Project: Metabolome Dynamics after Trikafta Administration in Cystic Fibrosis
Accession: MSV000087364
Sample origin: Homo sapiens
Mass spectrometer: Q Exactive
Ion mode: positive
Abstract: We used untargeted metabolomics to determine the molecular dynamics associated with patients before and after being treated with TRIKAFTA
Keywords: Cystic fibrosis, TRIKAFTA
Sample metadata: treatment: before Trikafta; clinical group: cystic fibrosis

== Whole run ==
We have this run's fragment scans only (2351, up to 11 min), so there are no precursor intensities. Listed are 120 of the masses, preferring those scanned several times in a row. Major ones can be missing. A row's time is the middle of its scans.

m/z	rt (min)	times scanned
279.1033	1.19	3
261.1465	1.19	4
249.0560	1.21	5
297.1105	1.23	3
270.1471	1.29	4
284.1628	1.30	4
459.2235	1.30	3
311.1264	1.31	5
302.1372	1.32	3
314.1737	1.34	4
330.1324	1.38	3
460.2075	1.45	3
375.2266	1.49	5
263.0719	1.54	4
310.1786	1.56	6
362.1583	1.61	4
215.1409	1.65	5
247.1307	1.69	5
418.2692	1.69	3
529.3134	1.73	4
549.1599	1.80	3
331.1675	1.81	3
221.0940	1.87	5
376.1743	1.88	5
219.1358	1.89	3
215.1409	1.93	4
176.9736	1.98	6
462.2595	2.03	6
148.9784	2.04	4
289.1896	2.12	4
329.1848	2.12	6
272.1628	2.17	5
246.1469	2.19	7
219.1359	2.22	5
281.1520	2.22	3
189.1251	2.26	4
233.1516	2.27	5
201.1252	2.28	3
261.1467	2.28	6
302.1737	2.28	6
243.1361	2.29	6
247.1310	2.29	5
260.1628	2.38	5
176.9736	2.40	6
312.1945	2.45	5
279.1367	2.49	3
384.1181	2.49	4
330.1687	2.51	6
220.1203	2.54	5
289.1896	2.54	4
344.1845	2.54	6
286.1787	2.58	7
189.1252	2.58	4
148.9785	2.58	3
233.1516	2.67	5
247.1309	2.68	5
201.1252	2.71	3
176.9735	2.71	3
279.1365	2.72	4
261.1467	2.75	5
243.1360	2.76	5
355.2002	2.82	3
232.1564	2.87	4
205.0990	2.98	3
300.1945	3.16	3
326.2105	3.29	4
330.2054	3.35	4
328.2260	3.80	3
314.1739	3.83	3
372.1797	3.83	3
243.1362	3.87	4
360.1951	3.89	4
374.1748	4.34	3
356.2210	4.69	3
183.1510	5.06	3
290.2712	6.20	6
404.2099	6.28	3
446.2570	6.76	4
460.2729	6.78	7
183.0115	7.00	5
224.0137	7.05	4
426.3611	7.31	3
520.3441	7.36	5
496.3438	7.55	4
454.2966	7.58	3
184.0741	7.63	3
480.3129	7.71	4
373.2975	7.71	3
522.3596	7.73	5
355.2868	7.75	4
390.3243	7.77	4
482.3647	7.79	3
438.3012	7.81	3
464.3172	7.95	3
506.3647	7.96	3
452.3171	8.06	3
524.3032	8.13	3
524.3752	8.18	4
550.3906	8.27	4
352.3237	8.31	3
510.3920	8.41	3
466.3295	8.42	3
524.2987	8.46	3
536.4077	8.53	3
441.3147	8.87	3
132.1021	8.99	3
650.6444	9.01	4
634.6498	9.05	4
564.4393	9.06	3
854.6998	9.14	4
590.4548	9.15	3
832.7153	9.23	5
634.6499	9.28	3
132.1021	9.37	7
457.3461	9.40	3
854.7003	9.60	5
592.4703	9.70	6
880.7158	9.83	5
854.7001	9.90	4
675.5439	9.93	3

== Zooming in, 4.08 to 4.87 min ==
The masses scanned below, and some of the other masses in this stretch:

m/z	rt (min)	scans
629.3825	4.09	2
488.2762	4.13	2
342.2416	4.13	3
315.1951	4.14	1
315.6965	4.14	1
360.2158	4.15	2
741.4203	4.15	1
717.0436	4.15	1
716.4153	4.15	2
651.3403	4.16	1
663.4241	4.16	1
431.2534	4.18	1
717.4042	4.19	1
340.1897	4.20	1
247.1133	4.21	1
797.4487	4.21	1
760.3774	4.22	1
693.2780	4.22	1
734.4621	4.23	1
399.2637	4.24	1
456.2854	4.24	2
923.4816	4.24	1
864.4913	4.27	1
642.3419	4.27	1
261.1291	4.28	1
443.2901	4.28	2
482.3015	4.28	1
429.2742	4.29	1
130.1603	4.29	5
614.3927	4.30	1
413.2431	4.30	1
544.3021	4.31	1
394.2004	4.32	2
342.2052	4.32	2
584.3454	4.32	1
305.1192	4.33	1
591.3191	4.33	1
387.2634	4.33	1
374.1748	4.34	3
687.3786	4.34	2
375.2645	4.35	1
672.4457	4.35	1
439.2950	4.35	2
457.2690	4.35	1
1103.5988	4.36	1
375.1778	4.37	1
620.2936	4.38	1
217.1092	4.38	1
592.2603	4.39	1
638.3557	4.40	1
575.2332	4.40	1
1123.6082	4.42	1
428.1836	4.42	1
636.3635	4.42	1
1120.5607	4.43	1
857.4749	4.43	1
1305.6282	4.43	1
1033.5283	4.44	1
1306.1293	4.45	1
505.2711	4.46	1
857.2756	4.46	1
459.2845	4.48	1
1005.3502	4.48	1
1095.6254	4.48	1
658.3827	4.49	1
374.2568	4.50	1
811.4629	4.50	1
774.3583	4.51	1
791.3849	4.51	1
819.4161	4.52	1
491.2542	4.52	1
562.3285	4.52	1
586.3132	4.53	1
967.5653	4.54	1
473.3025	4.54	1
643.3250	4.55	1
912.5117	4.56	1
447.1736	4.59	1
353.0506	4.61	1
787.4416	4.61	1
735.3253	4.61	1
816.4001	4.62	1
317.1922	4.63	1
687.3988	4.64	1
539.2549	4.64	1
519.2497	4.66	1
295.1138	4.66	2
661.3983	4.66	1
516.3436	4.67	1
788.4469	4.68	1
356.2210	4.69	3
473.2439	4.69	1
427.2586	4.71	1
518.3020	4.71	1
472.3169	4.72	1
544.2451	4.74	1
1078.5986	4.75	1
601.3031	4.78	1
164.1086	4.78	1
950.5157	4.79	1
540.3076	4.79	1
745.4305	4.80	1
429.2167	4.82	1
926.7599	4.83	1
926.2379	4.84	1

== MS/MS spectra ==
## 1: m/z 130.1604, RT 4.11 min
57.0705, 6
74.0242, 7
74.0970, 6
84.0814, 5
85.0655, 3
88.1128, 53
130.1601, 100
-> Ion formula probably C8H20N+. Likely class: Organonitrogen compounds.
Peak assignments: 57.0705 C4H9+; 74.0970 C4H12N+; 88.1128 C5H14N+; 130.1601 precursor

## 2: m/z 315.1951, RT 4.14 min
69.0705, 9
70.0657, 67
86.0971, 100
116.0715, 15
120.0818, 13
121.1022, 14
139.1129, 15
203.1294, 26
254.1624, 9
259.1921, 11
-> Ion formula probably C15H27N2O5+. Another ion of the same compound would help confirm this.
Peak assignments: 69.0705 C5H9+; 70.0657 C4H8N+; 86.0971 C5H12N+; 116.0715 C5H10NO2+; 120.0818 C8H10N+; 121.1022 C9H13+; 139.1129 C9H15O+; 203.1294 C10H19O4+; 259.1921 C14H27O4+

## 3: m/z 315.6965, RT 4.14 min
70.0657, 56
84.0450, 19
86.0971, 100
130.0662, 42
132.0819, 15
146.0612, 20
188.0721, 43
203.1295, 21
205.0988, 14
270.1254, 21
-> Low-mass fragments fit 86.0971 C5H12N+, 84.0450 C4H6NO+, 70.0657 C4H8N+. Commonly read as 86.0971 (leucine or isoleucine immonium), 84.0450 (glutamate or glutamine fragment), 70.0657 (proline immonium), though other structures fit.

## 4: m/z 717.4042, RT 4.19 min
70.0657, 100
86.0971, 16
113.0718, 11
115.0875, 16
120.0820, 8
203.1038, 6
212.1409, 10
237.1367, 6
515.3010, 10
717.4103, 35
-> Low-mass fragments fit 120.0820 C8H10N+, 115.0875 C5H11N2O+, 113.0718 C5H9N2O+, 86.0971 C5H12N+, 70.0657 C4H8N+. Commonly read as 86.0971 (leucine or isoleucine immonium), 70.0657 (proline immonium), though other structures fit.

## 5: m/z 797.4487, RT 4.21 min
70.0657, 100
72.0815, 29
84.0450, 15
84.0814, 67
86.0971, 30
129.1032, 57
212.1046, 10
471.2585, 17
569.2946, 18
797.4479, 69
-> Low-mass fragments fit 129.1032 C6H13N2O+, 86.0971 C5H12N+, 84.0814 C5H10N+, 84.0450 C4H6NO+, 72.0815 C4H10N+, 70.0657 C4H8N+. Commonly read as 86.0971 (leucine or isoleucine immonium), 84.0814 (lysine or pipecolate immonium), 84.0450 (glutamate or glutamine fragment), though other structures fit.

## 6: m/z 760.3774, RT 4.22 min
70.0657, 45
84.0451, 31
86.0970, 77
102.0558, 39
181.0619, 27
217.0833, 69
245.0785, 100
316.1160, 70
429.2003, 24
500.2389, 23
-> Low-mass fragments fit 102.0558 C4H8NO2+, 86.0970 C5H12N+, 84.0451 C4H6NO+, 70.0657 C4H8N+. Commonly read as 84.0451 (glutamate or glutamine fragment), 70.0657 (proline immonium), though other structures fit.

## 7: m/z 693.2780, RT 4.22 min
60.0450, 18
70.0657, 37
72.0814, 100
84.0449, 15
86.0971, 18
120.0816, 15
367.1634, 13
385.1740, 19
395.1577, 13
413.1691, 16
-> Low-mass fragments fit 120.0816 C8H10N+, 86.0971 C5H12N+, 84.0449 C4H6NO+, 72.0814 C4H10N+, 70.0657 C4H8N+, 60.0450 C2H6NO+. Commonly read as 86.0971 (leucine or isoleucine immonium), 84.0449 (glutamate or glutamine fragment), 70.0657 (proline immonium), though other structures fit.

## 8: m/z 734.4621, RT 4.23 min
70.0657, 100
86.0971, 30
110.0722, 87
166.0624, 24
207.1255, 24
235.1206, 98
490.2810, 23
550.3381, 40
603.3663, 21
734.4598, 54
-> Ion C35H60N9O8+, likely [M+H]+ of C35H59N9O8; structure open. Likely class: Polypeptides.
Peak assignments: 70.0657 C4H8N+; 86.0971 C5H12N+; 110.0722 C5H8N3+; 166.0624 C7H8N3O2+; 207.1255 C10H15N4O+; 235.1206 C11H15N4O2+; 490.2810 C23H36N7O5+; 550.3381 C26H44N7O6+; 603.3663 C29H47N8O6+; 734.4598 precursor

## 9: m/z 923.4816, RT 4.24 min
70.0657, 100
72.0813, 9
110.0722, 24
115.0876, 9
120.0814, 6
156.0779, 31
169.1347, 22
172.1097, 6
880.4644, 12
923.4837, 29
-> Ion C43H63N12O11+, likely [M+H]+ of C43H62N12O11; structure open. Likely class: Polypeptides.
Peak assignments: 70.0657 C4H8N+; 72.0813 C4H10N+; 110.0722 C5H8N3+; 115.0876 C5H11N2O+; 120.0814 C8H10N+; 156.0779 C6H10N3O2+; 169.1347 C9H17N2O+; 172.1097 C7H14N3O2+; 923.4837 precursor

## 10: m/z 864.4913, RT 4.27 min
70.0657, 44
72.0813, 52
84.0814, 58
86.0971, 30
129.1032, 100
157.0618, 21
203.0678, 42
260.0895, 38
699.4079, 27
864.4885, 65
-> Low-mass fragments fit 157.0618 C6H9N2O3+, 129.1032 C6H13N2O+, 86.0971 C5H12N+, 84.0814 C5H10N+, 72.0813 C4H10N+, 70.0657 C4H8N+. Commonly read as 86.0971 (leucine or isoleucine immonium), 84.0814 (lysine or pipecolate immonium), 70.0657 (proline immonium), though other structures fit.

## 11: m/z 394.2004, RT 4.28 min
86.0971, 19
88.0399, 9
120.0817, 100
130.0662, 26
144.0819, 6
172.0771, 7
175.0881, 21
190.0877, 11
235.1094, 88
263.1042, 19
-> Ion C19H28N3O6+, likely [M+H]+ of C19H27N3O6; structure open. Likely class: Polypeptides.
Peak assignments: 86.0971 C5H12N+; 88.0399 C3H6NO2+; 120.0817 C8H10N+; 130.0662 C9H8N+; 144.0819 C10H10N+; 172.0771 C11H10NO+; 175.0881 C10H11N2O+; 190.0877 C11H12NO2+; 235.1094 C12H15N2O3+; 263.1042 C13H15N2O4+

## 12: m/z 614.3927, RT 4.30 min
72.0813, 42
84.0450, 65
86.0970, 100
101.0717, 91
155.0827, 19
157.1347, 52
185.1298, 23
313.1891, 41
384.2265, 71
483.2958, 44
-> [M+H]+ of C28H51N7O8; a weak lead is CCC(C)C(NC(=O)C(NC(=O)C(C)NC(=O)C(C)N)C(C)C)C(=O)NC(CCC(N)=O)C(=O)NC(CC(C)C)C(=O)O or something close to it. Likely class: Carboxylic acids and derivatives.
Peak assignments: 72.0813 C4H10N+; 84.0450 C4H6NO+; 86.0970 C5H12N+; 101.0717 C4H9N2O+; 155.0827 C7H11N2O2+; 157.1347 C8H17N2O+; 185.1298 C9H17N2O2+; 384.2265 C17H30N5O5+; 483.2958 C22H39N6O6+

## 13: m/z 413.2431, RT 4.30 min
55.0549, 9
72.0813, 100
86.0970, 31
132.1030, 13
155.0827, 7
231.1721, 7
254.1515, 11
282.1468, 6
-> Ion C19H33N4O6+, likely [M+H]+ of C19H32N4O6; structure open.
Peak assignments: 55.0549 C4H7+; 72.0813 C4H10N+; 86.0970 C5H12N+; 132.1030 C6H14NO2+; 155.0827 C7H11N2O2+; 231.1721 C11H23N2O3+; 254.1515 C12H20N3O3+; 282.1468 C13H20N3O4+

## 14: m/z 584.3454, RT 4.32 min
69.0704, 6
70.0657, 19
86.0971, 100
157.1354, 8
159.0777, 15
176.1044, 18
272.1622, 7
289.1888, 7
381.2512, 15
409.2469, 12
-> Ion formula probably C26H46N7O8+. Another ion of the same compound would help confirm this.
Peak assignments: 69.0704 C5H9+; 70.0657 C4H8N+; 86.0971 C5H12N+; 157.1354 C8H17N2O+; 159.0777 C6H11N2O3+; 176.1044 C6H14N3O3+; 272.1622 C12H22N3O4+; 289.1888 C12H25N4O4+; 409.2469 C20H33N4O5+

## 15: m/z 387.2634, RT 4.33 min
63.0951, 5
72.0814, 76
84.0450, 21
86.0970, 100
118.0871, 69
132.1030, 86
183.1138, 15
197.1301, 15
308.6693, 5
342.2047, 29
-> Ion formula probably C18H35N4O5+.
Peak assignments: 72.0814 C4H10N+; 84.0450 C4H6NO+; 86.0970 C5H12N+; 118.0871 C5H12NO2+; 132.1030 C6H14NO2+; 183.1138 C9H15N2O2+; 197.1301 C10H17N2O2+; 342.2047 C16H28N3O5+

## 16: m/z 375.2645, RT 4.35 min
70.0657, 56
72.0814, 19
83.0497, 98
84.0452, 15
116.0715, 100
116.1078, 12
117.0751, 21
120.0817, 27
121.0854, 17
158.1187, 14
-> Low-mass fragments fit 158.1187 C8H16NO2+, 120.0817 C8H10N+, 116.1078 C6H14NO+, 116.0715 C5H10NO2+, 84.0452 C4H6NO+, 83.0497 C5H7O+, 72.0814 C4H10N+, 70.0657 C4H8N+. Commonly read as 120.0817 (phenylalanine immonium), 84.0452 (glutamate or glutamine fragment), 70.0657 (proline immonium), though other structures fit.

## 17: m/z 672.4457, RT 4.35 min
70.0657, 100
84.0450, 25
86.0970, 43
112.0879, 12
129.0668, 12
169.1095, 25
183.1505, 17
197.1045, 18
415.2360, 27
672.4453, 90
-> Ion formula probably C30H58N9O8+.
Peak assignments: 70.0657 C4H8N+; 84.0450 C4H6NO+; 86.0970 C5H12N+; 112.0879 C5H10N3+; 129.0668 C5H9N2O2+; 169.1095 C7H13N4O+; 183.1505 C10H19N2O+; 415.2360 C21H35O8+; 672.4453 precursor

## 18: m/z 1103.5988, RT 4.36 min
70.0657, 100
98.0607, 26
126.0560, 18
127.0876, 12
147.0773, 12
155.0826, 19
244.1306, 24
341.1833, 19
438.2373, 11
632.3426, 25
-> Low-mass fragments fit 155.0826 C7H11N2O2+, 147.0773 C5H11N2O3+, 127.0876 C6H11N2O+, 126.0560 C6H8NO2+, 98.0607 C5H8NO+, 70.0657 C4H8N+. Commonly read as 70.0657 (proline immonium), though other structures fit.

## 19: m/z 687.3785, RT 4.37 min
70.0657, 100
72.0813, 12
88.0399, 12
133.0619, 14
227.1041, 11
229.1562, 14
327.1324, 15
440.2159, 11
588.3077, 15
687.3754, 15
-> Low-mass fragments fit 88.0399 C3H6NO2+, 72.0813 C4H10N+, 70.0657 C4H8N+. Commonly read as 70.0657 (proline immonium), though other structures fit.

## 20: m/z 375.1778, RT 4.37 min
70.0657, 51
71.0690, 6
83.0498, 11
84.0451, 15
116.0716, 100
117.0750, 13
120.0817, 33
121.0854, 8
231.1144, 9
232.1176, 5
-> Ion formula probably C19H24N3O5+. The selected precursor is its M+1 isotope peak.

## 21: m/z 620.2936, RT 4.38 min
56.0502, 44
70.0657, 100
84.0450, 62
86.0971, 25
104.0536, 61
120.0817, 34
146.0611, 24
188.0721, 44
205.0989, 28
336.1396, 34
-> Ion formula probably C28H42N7O7S+.
Peak assignments: 56.0502 C3H6N+; 70.0657 C4H8N+; 84.0450 C4H6NO+; 86.0971 C5H12N+; 104.0536 C4H10NS+; 120.0817 C8H10N+; 146.0611 C9H8NO+; 205.0989 C11H13N2O2+

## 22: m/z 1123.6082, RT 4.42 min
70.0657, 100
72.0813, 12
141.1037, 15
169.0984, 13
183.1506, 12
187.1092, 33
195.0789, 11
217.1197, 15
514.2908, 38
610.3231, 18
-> Low-mass fragments fit 169.0984 C8H13N2O2+, 141.1037 C7H13N2O+, 72.0813 C4H10N+, 70.0657 C4H8N+. Commonly read as 70.0657 (proline immonium), though other structures fit.

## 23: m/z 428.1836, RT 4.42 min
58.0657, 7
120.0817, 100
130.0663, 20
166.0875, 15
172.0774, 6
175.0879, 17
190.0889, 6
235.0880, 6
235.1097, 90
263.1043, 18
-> [M+H]+ of C22H25N3O6; probably Asp-Phe-Phe, NC(CC(=O)O)C(=O)NC(Cc1ccccc1)C(=O)NC(Cc1ccccc1)C(=O)O or a near isomer. Likely class: Polypeptides.
Peak assignments: 58.0657 C3H8N+; 120.0817 C8H10N+; 130.0663 C9H8N+; 166.0875 C9H12NO2+; 172.0774 C11H10NO+; 175.0879 C10H11N2O+; 235.0880 C15H11N2O+; 235.1097 C12H15N2O3+; 263.1043 C13H15N2O4+

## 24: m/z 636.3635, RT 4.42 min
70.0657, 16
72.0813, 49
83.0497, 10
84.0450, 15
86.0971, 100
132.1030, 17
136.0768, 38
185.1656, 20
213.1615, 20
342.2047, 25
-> Ion C31H50N5O9+, likely [M+H]+ of C31H49N5O9; structure open.
Peak assignments: 70.0657 C4H8N+; 72.0813 C4H10N+; 83.0497 C5H7O+; 84.0450 C4H6NO+; 86.0971 C5H12N+; 132.1030 C6H14NO2+; 136.0768 C8H10NO+; 185.1656 C10H21N2O+; 213.1615 C11H21N2O2+; 342.2047 C16H28N3O5+

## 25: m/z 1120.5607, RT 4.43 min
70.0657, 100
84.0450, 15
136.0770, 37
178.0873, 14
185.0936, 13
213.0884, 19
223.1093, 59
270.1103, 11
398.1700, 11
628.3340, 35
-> Low-mass fragments fit 136.0770 C8H10NO+, 84.0450 C4H6NO+, 70.0657 C4H8N+. Commonly read as 136.0770 (tyrosine immonium), 70.0657 (proline immonium), though other structures fit.

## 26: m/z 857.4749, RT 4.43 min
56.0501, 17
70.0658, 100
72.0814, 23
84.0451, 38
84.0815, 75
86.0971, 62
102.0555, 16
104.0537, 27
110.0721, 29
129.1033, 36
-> Low-mass fragments fit 129.1033 C6H13N2O+, 110.0721 C5H8N3+, 102.0555 C4H8NO2+, 86.0971 C5H12N+, 84.0815 C5H10N+, 84.0451 C4H6NO+, 72.0814 C4H10N+, 70.0658 C4H8N+, 56.0501 C3H6N+. Commonly read as 110.0721 (histidine immonium), 84.0815 (lysine or pipecolate immonium), 84.0451 (glutamate or glutamine fragment), though other structures fit.

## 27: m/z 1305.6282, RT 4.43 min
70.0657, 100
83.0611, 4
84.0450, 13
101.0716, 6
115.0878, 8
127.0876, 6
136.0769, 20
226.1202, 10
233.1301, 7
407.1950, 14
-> Low-mass fragments fit 136.0769 C8H10NO+, 127.0876 C6H11N2O+, 115.0878 C5H11N2O+, 101.0716 C4H9N2O+, 84.0450 C4H6NO+, 70.0657 C4H8N+. Commonly read as 136.0769 (tyrosine immonium), 70.0657 (proline immonium), though other structures fit.

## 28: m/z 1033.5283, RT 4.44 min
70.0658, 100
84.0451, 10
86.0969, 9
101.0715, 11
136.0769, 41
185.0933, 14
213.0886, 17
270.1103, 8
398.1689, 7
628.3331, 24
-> Ion C47H73N10O16+, likely [M+H]+ of C47H72N10O16; structure open.
Peak assignments: 70.0658 C4H8N+; 84.0451 C4H6NO+; 86.0969 C5H12N+; 101.0715 C4H9N2O+; 136.0769 C8H10NO+; 185.0933 C8H13N2O3+; 213.0886 C9H13N2O4+; 270.1103 C11H16N3O5+

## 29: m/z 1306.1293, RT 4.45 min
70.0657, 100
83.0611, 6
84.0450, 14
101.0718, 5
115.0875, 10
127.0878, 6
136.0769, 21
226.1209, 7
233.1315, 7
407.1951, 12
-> Low-mass fragments fit 136.0769 C8H10NO+, 127.0878 C6H11N2O+, 115.0875 C5H11N2O+, 101.0718 C4H9N2O+, 84.0450 C4H6NO+, 83.0611 C4H7N2+, 70.0657 C4H8N+. Commonly read as 136.0769 (tyrosine immonium), 70.0657 (proline immonium), though other structures fit.

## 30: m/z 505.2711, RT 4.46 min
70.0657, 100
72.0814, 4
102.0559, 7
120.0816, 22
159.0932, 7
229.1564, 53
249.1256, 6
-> Ion C25H37N4O7+, likely [M+H]+ of C25H36N4O7; structure open.
Peak assignments: 70.0657 C4H8N+; 72.0814 C4H10N+; 102.0559 C4H8NO2+; 120.0816 C8H10N+; 159.0932 C10H11N2+; 229.1564 C11H21N2O3+; 249.1256 C13H17N2O3+

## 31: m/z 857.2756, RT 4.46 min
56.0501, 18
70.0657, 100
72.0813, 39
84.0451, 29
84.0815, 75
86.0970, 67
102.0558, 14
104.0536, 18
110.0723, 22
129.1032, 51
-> Low-mass fragments fit 129.1032 C6H13N2O+, 110.0723 C5H8N3+, 102.0558 C4H8NO2+, 86.0970 C5H12N+, 84.0815 C5H10N+, 84.0451 C4H6NO+, 72.0813 C4H10N+, 70.0657 C4H8N+, 56.0501 C3H6N+. Commonly read as 110.0723 (histidine immonium), 84.0815 (lysine or pipecolate immonium), 84.0451 (glutamate or glutamine fragment), though other structures fit.

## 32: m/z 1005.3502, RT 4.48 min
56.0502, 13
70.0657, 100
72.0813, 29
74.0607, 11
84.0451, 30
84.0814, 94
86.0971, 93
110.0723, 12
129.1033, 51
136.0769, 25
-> Low-mass fragments fit 136.0769 C8H10NO+, 129.1033 C6H13N2O+, 110.0723 C5H8N3+, 86.0971 C5H12N+, 84.0814 C5H10N+, 84.0451 C4H6NO+, 74.0607 C3H8NO+, 72.0813 C4H10N+, 70.0657 C4H8N+, 56.0502 C3H6N+. Commonly read as 136.0769 (tyrosine immonium), 86.0971 (leucine or isoleucine immonium), 84.0814 (lysine or pipecolate immonium), though other structures fit.

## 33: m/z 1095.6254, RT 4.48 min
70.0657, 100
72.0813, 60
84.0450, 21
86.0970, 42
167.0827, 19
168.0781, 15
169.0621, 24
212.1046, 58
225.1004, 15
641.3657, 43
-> Ion formula probably C48H83N14O15+. Likely class: Polypeptides.
Peak assignments: 70.0657 C4H8N+; 72.0813 C4H10N+; 84.0450 C4H6NO+; 86.0970 C5H12N+; 167.0827 C8H11N2O2+; 168.0781 C7H10N3O2+; 169.0621 C7H9N2O3+; 212.1046 C9H14N3O3+; 225.1004 C9H13N4O3+

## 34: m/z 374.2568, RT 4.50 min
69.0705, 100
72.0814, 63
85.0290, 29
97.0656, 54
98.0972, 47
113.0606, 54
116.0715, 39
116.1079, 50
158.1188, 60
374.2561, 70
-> Ion formula probably C19H36NO6+.
Peak assignments: 69.0705 C5H9+; 72.0814 C4H10N+; 85.0290 C4H5O2+; 97.0656 C6H9O+; 98.0972 C6H12N+; 113.0606 C6H9O2+; 116.0715 C5H10NO2+; 116.1079 C6H14NO+; 158.1188 C8H16NO2+; 374.2561 precursor

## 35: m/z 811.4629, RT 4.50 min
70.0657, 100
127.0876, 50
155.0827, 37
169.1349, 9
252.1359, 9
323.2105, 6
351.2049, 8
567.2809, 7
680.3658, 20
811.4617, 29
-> Ion formula probably C37H63N8O12+.
Peak assignments: 70.0657 C4H8N+; 127.0876 C6H11N2O+; 155.0827 C7H11N2O2+; 169.1349 C9H17N2O+; 252.1359 C12H18N3O3+; 323.2105 C16H27N4O3+; 567.2809 C25H39N6O9+; 680.3658 C31H50N7O10+; 811.4617 precursor

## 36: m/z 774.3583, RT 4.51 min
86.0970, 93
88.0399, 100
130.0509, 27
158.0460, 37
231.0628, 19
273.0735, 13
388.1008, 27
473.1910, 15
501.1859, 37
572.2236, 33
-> Ion C32H52N7O15+, likely [M+H]+ of C32H51N7O15; structure open.
Peak assignments: 86.0970 C5H12N+; 88.0399 C3H6NO2+; 130.0509 C5H8NO3+; 158.0460 C6H8NO4+; 231.0628 C8H11N2O6+; 273.0735 C10H13N2O7+; 572.2236 C23H34N5O12+

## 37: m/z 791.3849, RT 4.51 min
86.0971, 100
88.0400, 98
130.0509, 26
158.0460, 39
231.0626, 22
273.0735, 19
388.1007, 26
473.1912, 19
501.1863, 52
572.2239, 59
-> Comes out with scan 36, and together they fit one molecule, C32H51N7O15, as [M+H]+ there and [M+NH4]+ here. So this ion is probably C32H55N8O15+.
Peak assignments: 86.0971 C5H12N+; 88.0400 C3H6NO2+; 130.0509 C5H8NO3+; 158.0460 C6H8NO4+; 231.0626 C8H11N2O6+; 273.0735 C10H13N2O7+; 572.2239 C23H34N5O12+

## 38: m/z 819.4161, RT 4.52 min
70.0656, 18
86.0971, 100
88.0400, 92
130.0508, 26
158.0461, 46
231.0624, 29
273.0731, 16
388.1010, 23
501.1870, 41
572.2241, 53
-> Low-mass fragments fit 158.0461 C6H8NO4+, 130.0508 C5H8NO3+, 88.0400 C3H6NO2+, 86.0971 C5H12N+, 70.0656 C4H8N+. Commonly read as 86.0971 (leucine or isoleucine immonium), 70.0656 (proline immonium), though other structures fit.

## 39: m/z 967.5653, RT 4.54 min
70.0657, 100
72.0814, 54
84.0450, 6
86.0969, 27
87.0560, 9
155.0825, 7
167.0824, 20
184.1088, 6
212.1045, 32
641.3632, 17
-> Ion formula probably C43H75N12O13+.
Peak assignments: 70.0657 C4H8N+; 72.0814 C4H10N+; 84.0450 C4H6NO+; 86.0969 C5H12N+; 87.0560 C3H7N2O+; 155.0825 C7H11N2O2+; 167.0824 C8H11N2O2+; 184.1088 C8H14N3O2+; 212.1045 C9H14N3O3+

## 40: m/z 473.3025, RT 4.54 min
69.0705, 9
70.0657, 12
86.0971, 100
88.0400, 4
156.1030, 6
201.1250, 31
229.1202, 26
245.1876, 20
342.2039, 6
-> Ion formula probably C22H41N4O7+. A better scan would help confirm this.
Peak assignments: 69.0705 C5H9+; 70.0657 C4H8N+; 86.0971 C5H12N+; 88.0400 C3H6NO2+; 156.1030 C8H14NO2+; 201.1250 C9H17N2O3+; 229.1202 C10H17N2O4+; 245.1876 C12H25N2O3+; 342.2039 C16H28N3O5+

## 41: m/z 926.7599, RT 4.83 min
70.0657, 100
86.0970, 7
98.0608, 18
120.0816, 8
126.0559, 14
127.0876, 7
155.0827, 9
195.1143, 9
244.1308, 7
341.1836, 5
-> Low-mass fragments fit 155.0827 C7H11N2O2+, 127.0876 C6H11N2O+, 126.0559 C6H8NO2+, 120.0816 C8H10N+, 98.0608 C5H8NO+, 86.0970 C5H12N+, 70.0657 C4H8N+. Commonly read as 70.0657 (proline immonium), though other structures fit.

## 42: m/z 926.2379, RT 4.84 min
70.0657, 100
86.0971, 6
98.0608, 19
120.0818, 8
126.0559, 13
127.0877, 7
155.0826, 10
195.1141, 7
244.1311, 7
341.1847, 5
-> Low-mass fragments fit 155.0826 C7H11N2O2+, 127.0877 C6H11N2O+, 126.0559 C6H8NO2+, 120.0818 C8H10N+, 98.0608 C5H8NO+, 86.0971 C5H12N+, 70.0657 C4H8N+. Commonly read as 70.0657 (proline immonium), though other structures fit.

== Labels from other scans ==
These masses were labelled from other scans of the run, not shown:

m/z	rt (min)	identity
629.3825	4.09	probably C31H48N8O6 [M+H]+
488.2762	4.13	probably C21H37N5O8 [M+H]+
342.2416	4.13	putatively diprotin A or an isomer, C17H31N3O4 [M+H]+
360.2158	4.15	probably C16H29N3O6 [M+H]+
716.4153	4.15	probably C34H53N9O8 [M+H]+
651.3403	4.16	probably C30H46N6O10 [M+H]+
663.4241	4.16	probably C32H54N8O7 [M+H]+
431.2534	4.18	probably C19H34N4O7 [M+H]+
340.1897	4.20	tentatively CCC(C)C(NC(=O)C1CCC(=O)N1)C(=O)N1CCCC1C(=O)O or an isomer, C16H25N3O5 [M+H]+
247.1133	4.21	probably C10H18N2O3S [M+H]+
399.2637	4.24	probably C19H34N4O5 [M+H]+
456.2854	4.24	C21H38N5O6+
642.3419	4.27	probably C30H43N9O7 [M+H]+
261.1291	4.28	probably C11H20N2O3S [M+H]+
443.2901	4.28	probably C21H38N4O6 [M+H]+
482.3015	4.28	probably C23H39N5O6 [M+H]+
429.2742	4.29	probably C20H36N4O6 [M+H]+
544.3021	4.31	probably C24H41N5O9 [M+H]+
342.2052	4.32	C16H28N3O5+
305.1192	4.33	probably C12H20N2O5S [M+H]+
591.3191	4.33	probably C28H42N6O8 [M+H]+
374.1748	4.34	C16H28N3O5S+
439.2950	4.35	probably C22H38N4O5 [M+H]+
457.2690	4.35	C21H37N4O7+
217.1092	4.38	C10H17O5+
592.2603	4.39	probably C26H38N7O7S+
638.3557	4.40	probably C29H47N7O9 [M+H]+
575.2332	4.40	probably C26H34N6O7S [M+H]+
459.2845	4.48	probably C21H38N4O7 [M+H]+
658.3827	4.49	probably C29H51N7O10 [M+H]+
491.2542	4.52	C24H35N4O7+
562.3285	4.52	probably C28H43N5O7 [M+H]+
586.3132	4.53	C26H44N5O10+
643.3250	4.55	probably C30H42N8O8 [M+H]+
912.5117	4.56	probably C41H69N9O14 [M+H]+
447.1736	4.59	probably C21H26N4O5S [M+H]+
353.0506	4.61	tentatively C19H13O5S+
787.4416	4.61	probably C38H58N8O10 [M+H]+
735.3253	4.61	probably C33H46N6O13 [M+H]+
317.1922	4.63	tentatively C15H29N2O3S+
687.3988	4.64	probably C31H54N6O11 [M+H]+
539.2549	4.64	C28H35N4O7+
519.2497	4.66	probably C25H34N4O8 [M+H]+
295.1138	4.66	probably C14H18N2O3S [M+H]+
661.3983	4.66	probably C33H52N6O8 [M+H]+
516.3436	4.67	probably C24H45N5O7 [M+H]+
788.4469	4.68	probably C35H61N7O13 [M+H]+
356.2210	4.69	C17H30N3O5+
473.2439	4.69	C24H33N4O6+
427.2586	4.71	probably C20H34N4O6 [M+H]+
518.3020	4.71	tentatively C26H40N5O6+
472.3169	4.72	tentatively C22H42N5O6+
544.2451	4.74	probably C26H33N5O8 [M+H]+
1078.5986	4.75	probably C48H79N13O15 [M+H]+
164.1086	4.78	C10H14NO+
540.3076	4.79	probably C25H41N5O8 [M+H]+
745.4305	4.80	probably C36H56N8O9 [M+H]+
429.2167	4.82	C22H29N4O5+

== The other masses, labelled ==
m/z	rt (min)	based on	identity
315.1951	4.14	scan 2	tentatively C15H27N2O5+
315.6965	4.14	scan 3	not assigned
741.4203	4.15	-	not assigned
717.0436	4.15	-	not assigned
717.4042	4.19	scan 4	not assigned
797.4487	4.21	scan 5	not assigned
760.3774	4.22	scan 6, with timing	probably [M+2Na-H]+ of the molecule that gives 716.4153 (C34H53N9O8)
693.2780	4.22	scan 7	not assigned
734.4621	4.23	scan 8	probably C35H59N9O8 [M+H]+
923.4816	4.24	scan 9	probably C43H62N12O11 [M+H]+
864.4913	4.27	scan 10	not assigned
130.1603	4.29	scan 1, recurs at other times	tentatively C8H20N+ (perhaps background, or a peak's tail)
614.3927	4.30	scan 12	tentatively CCC(C)C(NC(=O)C(NC(=O)C(C)NC(=O)C(C)N)C(C)C)C(=O)NC(CCC(N)=O)C(=O)NC(CC(C)C)C(=O)O or an isomer, C28H51N7O8 [M+H]+
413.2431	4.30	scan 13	probably C19H32N4O6 [M+H]+
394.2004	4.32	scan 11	probably C19H27N3O6 [M+H]+
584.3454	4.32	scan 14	tentatively C26H46N7O8+
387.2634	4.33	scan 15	tentatively C18H35N4O5+
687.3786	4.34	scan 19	not assigned
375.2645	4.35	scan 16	not assigned
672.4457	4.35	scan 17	tentatively C30H58N9O8+
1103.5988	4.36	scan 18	not assigned
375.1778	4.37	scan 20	perhaps an isotope peak of C19H24N3O5+
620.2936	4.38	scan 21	tentatively C28H42N7O7S+
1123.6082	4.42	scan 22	not assigned
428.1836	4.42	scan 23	likely Asp-Phe-Phe or an isomer, C22H25N3O6 [M+H]+
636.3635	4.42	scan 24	probably C31H49N5O9 [M+H]+
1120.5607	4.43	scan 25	not assigned
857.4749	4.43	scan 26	not assigned
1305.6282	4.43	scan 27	not assigned
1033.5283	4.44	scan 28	probably C47H72N10O16 [M+H]+
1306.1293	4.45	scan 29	not assigned
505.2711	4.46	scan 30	probably C25H36N4O7 [M+H]+
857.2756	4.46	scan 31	not assigned
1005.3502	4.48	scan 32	not assigned
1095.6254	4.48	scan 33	tentatively C48H83N14O15+
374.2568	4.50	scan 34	tentatively C19H36NO6+
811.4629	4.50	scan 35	tentatively C37H63N8O12+
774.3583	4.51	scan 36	probably C32H51N7O15 [M+H]+
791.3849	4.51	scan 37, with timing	probably [M+NH4]+ of the molecule that gives 774.3583 (C32H51N7O15)
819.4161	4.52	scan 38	not assigned
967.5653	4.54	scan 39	tentatively C43H75N12O13+
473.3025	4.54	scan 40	tentatively C22H41N4O7+
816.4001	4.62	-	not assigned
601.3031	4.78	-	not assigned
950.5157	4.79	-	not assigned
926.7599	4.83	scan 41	not assigned
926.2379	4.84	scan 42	not assigned

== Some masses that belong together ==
- At 4.15 min, 2 masses probably come from one molecule, C34H53N9O8: 716.4153 [M+H]+ and 760.3774 [M+2Na-H]+.
- At 4.51 min, 2 masses probably come from one molecule, C32H51N7O15: 774.3583 [M+H]+ and 791.3849 [M+NH4]+.